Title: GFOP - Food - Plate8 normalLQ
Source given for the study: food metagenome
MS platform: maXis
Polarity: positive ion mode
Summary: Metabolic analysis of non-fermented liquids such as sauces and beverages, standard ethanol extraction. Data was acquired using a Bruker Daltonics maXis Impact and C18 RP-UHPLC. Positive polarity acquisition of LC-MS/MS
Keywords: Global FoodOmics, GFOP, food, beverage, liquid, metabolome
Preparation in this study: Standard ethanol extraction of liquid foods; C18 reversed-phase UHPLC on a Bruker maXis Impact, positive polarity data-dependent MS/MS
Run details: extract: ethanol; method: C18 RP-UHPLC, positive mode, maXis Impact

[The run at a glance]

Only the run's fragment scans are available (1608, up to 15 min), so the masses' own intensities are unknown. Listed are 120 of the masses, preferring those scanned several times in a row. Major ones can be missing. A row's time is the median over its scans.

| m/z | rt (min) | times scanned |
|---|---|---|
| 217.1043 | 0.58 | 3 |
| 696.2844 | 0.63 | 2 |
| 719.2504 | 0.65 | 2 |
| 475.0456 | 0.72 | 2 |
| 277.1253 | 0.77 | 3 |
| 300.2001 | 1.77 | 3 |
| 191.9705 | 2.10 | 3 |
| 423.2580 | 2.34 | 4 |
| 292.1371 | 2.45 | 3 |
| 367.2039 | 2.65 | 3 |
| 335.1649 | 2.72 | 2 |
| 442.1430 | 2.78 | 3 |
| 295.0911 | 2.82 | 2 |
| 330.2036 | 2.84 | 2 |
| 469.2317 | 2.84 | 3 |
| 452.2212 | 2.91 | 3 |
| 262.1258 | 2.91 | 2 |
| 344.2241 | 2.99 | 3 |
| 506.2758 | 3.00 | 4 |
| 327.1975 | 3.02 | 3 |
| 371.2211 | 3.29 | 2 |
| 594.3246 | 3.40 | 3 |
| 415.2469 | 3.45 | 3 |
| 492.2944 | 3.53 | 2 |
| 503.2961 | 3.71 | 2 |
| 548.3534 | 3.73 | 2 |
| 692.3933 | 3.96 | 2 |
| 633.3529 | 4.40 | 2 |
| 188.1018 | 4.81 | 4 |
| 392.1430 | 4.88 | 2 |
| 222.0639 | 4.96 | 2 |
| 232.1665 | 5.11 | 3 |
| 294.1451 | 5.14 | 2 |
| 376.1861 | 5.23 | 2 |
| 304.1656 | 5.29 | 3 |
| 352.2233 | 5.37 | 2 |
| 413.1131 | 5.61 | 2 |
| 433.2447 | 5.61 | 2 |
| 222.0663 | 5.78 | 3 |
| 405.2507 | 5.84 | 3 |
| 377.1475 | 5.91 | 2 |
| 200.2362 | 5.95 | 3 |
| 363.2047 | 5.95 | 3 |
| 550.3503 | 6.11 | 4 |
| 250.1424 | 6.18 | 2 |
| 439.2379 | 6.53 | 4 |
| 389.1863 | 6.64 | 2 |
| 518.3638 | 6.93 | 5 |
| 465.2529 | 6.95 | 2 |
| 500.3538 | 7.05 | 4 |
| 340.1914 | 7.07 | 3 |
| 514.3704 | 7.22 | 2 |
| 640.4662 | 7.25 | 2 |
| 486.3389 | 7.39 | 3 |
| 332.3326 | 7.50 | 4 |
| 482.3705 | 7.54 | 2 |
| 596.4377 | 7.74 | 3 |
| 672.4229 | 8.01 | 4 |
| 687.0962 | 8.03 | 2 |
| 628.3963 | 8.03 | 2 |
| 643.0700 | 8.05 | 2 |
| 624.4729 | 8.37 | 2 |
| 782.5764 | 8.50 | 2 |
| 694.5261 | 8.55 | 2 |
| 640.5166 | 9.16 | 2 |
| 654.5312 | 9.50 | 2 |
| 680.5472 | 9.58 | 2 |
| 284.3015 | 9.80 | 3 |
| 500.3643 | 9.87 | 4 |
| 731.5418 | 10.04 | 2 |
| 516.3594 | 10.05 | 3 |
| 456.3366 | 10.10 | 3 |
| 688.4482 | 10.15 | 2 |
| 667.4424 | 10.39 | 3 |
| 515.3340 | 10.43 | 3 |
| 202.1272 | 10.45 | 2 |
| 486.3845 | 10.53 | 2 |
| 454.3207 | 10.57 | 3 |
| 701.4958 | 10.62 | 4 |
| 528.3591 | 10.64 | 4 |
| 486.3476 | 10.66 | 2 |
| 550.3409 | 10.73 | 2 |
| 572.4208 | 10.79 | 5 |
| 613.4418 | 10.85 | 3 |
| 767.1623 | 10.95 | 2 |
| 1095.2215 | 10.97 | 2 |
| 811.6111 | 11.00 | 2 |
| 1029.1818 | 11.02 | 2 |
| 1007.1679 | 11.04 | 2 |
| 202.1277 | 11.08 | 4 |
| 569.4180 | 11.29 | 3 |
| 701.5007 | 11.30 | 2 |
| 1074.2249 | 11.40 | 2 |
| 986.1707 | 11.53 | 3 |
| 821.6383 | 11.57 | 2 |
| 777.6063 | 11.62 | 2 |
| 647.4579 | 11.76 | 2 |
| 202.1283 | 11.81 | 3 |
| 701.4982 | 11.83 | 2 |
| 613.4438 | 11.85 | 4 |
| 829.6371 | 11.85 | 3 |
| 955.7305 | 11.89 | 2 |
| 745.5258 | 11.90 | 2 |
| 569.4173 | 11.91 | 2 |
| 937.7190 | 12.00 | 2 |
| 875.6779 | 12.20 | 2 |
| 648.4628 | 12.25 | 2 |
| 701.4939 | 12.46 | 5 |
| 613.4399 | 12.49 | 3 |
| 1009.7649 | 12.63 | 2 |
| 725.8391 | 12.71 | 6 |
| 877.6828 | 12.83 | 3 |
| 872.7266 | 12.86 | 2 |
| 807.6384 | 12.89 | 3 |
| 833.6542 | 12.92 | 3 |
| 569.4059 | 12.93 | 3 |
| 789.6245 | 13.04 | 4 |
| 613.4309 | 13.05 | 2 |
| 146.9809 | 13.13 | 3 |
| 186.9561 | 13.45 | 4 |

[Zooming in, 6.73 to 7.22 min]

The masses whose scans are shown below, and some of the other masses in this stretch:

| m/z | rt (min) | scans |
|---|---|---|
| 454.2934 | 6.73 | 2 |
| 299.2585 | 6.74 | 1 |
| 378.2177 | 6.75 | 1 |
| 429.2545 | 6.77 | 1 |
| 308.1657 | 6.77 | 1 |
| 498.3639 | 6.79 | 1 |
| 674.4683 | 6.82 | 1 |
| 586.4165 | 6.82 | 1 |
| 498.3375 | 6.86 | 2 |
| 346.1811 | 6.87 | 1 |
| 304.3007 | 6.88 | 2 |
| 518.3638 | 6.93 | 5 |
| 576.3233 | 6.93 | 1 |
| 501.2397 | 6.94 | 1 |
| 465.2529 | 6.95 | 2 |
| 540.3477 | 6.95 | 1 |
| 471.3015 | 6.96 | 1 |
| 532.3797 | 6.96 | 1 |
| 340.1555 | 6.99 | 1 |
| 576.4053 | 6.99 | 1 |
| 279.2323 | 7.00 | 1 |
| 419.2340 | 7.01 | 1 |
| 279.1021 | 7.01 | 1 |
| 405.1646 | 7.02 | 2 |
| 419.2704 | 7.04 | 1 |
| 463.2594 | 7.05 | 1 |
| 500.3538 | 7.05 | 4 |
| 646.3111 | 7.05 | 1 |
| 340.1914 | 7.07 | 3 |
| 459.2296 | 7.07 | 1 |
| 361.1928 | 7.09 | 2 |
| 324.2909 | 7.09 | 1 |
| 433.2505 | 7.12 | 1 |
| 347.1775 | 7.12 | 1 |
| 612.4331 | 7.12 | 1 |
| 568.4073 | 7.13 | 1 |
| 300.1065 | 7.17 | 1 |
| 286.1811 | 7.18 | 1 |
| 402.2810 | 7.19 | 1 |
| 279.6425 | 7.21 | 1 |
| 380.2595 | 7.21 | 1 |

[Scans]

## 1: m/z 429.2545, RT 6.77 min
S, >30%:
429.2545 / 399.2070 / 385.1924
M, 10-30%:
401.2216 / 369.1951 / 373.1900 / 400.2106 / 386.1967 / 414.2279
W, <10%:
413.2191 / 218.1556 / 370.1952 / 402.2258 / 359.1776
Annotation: Ion formula probably C28H33N2O2+.
Fragment ions: 359.1776: C23H23N2O2+ loss of C5H10 | 369.1951: C25H25N2O+ loss of C3H8O | 373.1900: C24H25N2O2+ loss of C4H8 | 385.1924: C25H25N2O2+ loss of C3H8 | 399.2070: C26H27N2O2+ loss of C2H6 | 401.2216: C26H29N2O2+ loss of C2H4 | 414.2279: C27H30N2O2+• | 429.2545: precursor

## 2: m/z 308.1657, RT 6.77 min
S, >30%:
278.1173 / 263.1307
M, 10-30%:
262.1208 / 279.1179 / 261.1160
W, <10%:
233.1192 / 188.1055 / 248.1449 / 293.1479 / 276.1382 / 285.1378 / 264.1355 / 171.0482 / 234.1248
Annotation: Formula candidates: C20H22NO2+ 0.64. The first would be C20H21NO2 as [M+H]+. Under C20H22NO2+: assigned ions: 278.1173 C18H16NO2+, 276.1382 C19H18NO+. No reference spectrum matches.

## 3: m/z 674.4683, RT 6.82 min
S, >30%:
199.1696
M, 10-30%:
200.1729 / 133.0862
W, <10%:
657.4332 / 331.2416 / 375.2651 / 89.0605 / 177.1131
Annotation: [M+NH4]+ of C32H64O13, probably CCCCCCCCCC(=O)OCCOCCOCCOCCOCCOCCOCCOCCOCCOCCOCCO. Class: Fatty Acyls.
Fragment ions: 89.0605: C4H9O2+ (piece *CCOCCO) | 133.0862: C6H13O3+ (piece *CCOCCOCCO) | 177.1131: C8H17O4+ (piece *CCOCCOCCOCCO) | 199.1696: C12H23O2+ (piece *CCOC(=O)CCCCCCCCC) | 331.2416: C25H31+
Candidates for C32H64O13 [M+NH4]+, with the chance of each: CCCCCCCCCC(=O)OCCOCCOCCOCCOCCOCCOCCOCCOCCOCCOCCO 0.75 | other 0.25

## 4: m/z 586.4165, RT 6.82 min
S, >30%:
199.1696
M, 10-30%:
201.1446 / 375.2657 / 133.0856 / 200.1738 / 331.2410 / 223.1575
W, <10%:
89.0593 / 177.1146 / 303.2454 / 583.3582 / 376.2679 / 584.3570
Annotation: Ion formula probably C28H60NO11+.
Fragment ions: 89.0593: C4H9O2+ | 133.0856: C6H13O3+ | 199.1696: C12H23O2+ | 223.1575: C13H21NO2+•

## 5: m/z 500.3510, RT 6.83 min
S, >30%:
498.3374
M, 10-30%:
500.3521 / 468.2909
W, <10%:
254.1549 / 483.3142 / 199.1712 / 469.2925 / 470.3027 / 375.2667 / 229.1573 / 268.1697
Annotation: Formula candidates: C34H46NO2+ 0.15. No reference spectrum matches.

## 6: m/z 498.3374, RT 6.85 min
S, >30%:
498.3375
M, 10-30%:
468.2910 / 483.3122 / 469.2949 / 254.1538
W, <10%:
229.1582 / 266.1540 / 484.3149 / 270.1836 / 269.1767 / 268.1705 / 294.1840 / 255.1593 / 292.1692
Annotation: Formula candidates: C34H44NO2+ 0.52. The first would be C34H43NO2 as [M+H]+. Under C34H44NO2+: assigned product ions: 468.2910 C32H38NO2+, 294.1840 C20H24NO+, 292.1692 C20H22NO+, 270.1836 C18H24NO+, 268.1705 C18H22NO+, 266.1540 C18H20NO+, 254.1538 C17H20NO+, 229.1582 C16H21O+. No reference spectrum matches.

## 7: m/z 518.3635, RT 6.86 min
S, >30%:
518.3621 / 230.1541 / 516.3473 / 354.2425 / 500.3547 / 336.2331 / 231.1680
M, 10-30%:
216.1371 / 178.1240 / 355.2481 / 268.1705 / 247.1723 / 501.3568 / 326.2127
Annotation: Precursor loses H2O to 500.3547. No confident formula. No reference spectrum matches.

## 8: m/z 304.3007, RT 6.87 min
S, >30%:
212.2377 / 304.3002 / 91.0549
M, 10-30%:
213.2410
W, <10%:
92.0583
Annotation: [M]+ of C21H38N: Benzododecinium, CCCCCCCCCCCC[N+](C)(C)Cc1ccccc1, or an isomer much like it. Class: Benzene and substituted derivatives.
Fragment ions: 91.0549: C7H7+ | 212.2377: C14H30N+ loss of C7H8 | 304.3002: precursor

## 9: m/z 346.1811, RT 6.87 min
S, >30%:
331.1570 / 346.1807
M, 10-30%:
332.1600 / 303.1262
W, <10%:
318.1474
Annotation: Formula candidates: C23H24NO2+ 0.85. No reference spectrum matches.

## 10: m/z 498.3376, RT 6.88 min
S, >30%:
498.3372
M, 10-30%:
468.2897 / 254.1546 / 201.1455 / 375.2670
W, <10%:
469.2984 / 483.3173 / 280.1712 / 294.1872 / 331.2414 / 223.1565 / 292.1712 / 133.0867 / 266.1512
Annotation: Low-mass fragments fit 133.0867 C6H13O3+. No confident formula. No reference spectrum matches.

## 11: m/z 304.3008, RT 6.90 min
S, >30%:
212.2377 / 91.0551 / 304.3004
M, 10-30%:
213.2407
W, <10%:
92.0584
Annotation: [M]+ of C21H38N: Benzododecinium, CCCCCCCCCCCC[N+](C)(C)Cc1ccccc1, or an isomer much like it. Class: Benzene and substituted derivatives.
Fragment ions: 91.0551: C7H7+ | 212.2377: C14H30N+ loss of C7H8 | 304.3004: precursor

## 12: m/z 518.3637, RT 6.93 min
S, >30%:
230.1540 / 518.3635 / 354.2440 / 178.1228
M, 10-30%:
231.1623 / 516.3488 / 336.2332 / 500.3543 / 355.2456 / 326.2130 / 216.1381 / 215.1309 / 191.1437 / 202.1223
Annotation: Precursor loses H2O to 500.3543. Formula candidates: C34H48NO3+ 0.85. Under C34H48NO3+: peaks explained: 500.3543 C34H46NO2+, 354.2440 C23H32NO2+, 336.2332 C23H30NO+, 326.2130 C21H28NO2+, 230.1540 C15H20NO+, 216.1381 C14H18NO+, 202.1223 C13H16NO+, 191.1437 C13H19O+, 178.1228 C11H16NO+. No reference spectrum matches.

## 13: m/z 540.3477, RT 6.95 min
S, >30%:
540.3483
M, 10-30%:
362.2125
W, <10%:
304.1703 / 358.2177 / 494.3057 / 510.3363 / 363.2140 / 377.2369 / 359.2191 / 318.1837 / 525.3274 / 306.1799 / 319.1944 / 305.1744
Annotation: Precursor loses CH2O to 510.3363, C2H6O to 494.3057. No confident formula. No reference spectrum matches.

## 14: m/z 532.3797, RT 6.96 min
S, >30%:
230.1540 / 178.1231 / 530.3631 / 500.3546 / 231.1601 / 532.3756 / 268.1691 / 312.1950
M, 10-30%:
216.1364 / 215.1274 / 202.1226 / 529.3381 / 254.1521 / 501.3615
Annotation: Precursor loses CH4O to 500.3546. No confident formula. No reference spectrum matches.

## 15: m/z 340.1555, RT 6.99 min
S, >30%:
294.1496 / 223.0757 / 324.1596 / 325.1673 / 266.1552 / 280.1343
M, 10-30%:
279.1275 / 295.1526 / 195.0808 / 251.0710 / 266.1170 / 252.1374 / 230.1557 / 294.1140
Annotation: Ion formula probably C20H22NO4+.
Fragment ions: 195.0808: C14H11O+ loss of C6H11NO3 | 223.0757: C15H11O2+ loss of C5H11NO2 | 251.0710: C16H11O3+ loss of C4H11NO | 252.1374: C17H18NO+ loss of C3H4O3 | 266.1170: C17H16NO2+ loss of C3H6O2 | 266.1552: C18H20NO+ loss of C2H2O3 | 280.1343: C18H18NO2+ loss of C2H4O2 | 294.1140: C18H16NO3+ loss of C2H6O | 294.1496: C19H20NO2+ loss of CH2O2

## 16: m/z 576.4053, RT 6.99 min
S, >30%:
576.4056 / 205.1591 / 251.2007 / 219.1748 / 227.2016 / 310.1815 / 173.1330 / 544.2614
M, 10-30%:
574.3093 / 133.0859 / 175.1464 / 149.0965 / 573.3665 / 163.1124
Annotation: Low-mass fragments fit 173.1330 C13H17+, 163.1124 C11H15O+, 149.0965 C10H13O+. No confident formula. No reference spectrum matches.

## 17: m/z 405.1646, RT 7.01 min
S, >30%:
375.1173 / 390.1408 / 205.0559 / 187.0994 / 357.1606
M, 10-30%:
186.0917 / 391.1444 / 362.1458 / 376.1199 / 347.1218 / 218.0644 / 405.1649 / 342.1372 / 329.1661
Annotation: Precursor loses CH4S to 357.1606. No confident formula. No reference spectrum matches.

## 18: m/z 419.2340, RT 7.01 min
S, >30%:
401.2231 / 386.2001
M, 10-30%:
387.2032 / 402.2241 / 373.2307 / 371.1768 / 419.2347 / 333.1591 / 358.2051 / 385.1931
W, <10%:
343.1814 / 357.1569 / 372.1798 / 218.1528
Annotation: C26H31N2O3+; most likely C26H30N2O3 as [M+H]+. No structure assigned.
Fragment ions: 218.1528: C14H20NO+ | 333.1591: C21H21N2O2+ loss of C5H10O | 343.1814: C23H23N2O+ loss of C3H8O2 | 358.2051: C24H26N2O+• | 371.1768: C24H23N2O2+ | 385.1931: C25H25N2O2+ | 386.2001: C25H26N2O2+• | 401.2231: C26H29N2O2+ loss of H2O | 419.2347: precursor

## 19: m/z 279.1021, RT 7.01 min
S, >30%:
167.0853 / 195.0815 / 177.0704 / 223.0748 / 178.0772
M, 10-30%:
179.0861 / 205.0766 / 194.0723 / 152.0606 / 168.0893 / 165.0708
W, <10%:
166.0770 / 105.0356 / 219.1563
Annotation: Ion formula C18H15O3+; adduct and structure open.
Fragment ions: 165.0708: C13H9+ loss of C5H6O3 | 167.0853: C13H11+ loss of C5H4O3 | 177.0704: C14H9+ loss of C4H6O3 | 178.0772: C14H10+• | 179.0861: C14H11+ loss of C4H4O3 | 194.0723: C14H10O+• | 195.0815: C14H11O+ loss of C4H4O2 | 223.0748: C15H11O2+ loss of C3H4O

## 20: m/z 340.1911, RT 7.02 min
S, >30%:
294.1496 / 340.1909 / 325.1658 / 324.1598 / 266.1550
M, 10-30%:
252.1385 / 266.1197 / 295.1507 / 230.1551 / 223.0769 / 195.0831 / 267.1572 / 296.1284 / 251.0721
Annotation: Ion formula probably C21H26NO3+.
Fragment ions: 230.1551: C15H20NO+ loss of C6H6O2 | 252.1385: C17H18NO+ loss of C4H8O2 | 266.1550: C18H20NO+ loss of C3H6O2 | 294.1496: C19H20NO2+ loss of C2H6O | 296.1284: C18H18NO3+ loss of C3H8 | 324.1598: C20H22NO3+ loss of CH4 | 325.1658: C20H23NO3+• | 340.1909: precursor

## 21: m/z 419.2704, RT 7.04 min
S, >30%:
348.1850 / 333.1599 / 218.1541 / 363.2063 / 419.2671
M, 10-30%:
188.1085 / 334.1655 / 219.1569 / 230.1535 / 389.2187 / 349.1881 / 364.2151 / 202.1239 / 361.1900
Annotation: Ion formula probably C27H35N2O2+.
Fragment ions: 218.1541: C14H20NO+ | 230.1535: C15H20NO+ loss of C12H15NO | 333.1599: C21H21N2O2+ loss of C6H14 | 348.1850: C22H24N2O2+• | 361.1900: C23H25N2O2+ loss of C4H10 | 363.2063: C23H27N2O2+ loss of C4H8 | 364.2151: C23H28N2O2+• | 419.2671: precursor

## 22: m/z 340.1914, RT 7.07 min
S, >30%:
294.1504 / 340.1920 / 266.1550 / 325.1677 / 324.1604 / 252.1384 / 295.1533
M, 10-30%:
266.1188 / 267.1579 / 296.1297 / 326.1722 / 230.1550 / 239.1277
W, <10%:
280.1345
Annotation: Ion formula probably C21H26NO3+.
Fragment ions: 230.1550: C15H20NO+ loss of C6H6O2 | 252.1384: C17H18NO+ loss of C4H8O2 | 266.1188: C17H16NO2+ loss of C4H10O | 266.1550: C18H20NO+ loss of C3H6O2 | 280.1345: C18H18NO2+ loss of C3H8O | 294.1504: C19H20NO2+ loss of C2H6O | 296.1297: C18H18NO3+ loss of C3H8 | 324.1604: C20H22NO3+ loss of CH4 | 325.1677: C20H23NO3+• | 340.1920: precursor

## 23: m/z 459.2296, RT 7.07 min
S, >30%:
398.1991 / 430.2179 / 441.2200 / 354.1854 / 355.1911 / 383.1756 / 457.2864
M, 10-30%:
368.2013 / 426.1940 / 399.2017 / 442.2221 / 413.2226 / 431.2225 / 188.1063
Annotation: Precursor loses H2O to 441.2200, CH2O2 to 413.2226. No confident formula. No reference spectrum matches.

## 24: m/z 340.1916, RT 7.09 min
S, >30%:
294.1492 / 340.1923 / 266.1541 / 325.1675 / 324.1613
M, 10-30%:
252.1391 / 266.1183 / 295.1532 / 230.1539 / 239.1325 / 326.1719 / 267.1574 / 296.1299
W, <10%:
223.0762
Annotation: Ion formula probably C21H26NO3+.
Fragment ions: 223.0762: C15H11O2+ loss of C6H15NO | 230.1539: C15H20NO+ loss of C6H6O2 | 252.1391: C17H18NO+ loss of C4H8O2 | 266.1183: C17H16NO2+ loss of C4H10O | 266.1541: C18H20NO+ loss of C3H6O2 | 294.1492: C19H20NO2+ loss of C2H6O | 296.1299: C18H18NO3+ loss of C3H8 | 324.1613: C20H22NO3+ loss of CH4 | 325.1675: C20H23NO3+• | 340.1923: precursor

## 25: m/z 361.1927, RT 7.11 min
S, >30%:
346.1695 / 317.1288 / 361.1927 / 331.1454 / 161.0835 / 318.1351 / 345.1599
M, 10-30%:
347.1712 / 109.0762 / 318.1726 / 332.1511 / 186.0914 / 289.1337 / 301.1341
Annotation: Low-mass fragments fit 109.0762 C6H9N2+. Formula candidates: C23H25N2O2+ 0.14. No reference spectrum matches.

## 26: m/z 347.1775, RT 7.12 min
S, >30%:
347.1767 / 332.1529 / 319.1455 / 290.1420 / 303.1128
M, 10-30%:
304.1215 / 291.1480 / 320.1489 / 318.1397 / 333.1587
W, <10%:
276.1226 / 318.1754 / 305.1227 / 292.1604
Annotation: Precursor loses C2H4 to 319.1455. Formula candidates: C22H23N2O2+ 0.09; C20H28O3P+ 0.09. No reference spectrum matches.

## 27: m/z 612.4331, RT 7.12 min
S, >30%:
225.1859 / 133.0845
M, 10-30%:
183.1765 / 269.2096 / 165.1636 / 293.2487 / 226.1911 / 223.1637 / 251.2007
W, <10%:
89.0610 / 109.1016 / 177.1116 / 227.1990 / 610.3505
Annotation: Low-mass fragments fit 165.1636 C12H21+, 109.1016 C8H13+. No confident formula. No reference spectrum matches.

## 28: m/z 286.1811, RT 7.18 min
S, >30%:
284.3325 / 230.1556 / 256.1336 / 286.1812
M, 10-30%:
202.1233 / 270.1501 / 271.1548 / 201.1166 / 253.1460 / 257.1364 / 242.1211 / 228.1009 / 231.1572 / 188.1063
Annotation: Ion formula probably C18H24NO2+.

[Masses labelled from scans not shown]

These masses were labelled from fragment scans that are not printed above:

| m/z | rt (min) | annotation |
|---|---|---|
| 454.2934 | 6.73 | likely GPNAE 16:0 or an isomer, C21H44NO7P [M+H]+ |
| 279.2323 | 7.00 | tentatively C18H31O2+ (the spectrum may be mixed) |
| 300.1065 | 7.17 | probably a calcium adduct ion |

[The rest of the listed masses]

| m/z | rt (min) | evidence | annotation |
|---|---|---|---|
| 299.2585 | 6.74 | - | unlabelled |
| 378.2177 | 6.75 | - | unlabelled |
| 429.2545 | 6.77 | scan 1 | tentatively C28H33N2O2+ |
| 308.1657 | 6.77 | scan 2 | unlabelled |
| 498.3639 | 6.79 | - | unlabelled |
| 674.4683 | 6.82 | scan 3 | likely CCCCCCCCCC(=O)OCCOCCOCCOCCOCCOCCOCCOCCOCCOCCOCCO, C32H64O13 [M+NH4]+, usually a lab contaminant |
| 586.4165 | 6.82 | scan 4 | tentatively C28H60NO11+ |
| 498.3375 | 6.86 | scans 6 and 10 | unlabelled |
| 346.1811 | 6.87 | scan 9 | unlabelled |
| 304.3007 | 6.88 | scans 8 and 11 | Benzododecinium or an isomer, C21H38N [M]+, usually a lab contaminant |
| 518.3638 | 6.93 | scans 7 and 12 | unlabelled |
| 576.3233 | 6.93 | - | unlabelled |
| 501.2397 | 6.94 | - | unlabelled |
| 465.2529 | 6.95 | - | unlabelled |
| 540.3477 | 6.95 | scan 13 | unlabelled |
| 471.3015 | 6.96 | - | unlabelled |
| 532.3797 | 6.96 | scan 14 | unlabelled |
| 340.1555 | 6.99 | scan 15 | tentatively C20H22NO4+ |
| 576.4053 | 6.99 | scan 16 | unlabelled |
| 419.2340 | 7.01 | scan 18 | probably C26H30N2O3 [M+H]+ |
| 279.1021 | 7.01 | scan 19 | C18H15O3+ |
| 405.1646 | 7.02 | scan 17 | unlabelled |
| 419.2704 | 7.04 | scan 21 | tentatively C27H35N2O2+ |
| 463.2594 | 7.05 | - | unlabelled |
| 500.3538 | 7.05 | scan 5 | unlabelled |
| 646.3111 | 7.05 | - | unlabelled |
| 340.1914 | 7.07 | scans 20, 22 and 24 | tentatively C21H26NO3+ |
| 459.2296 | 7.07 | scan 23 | unlabelled |
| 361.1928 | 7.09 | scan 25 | unlabelled |
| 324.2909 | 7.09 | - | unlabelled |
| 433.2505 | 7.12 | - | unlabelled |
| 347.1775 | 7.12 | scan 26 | unlabelled |
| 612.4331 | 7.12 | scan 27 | unlabelled |
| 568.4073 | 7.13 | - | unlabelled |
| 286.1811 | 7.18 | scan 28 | tentatively C18H24NO2+ |
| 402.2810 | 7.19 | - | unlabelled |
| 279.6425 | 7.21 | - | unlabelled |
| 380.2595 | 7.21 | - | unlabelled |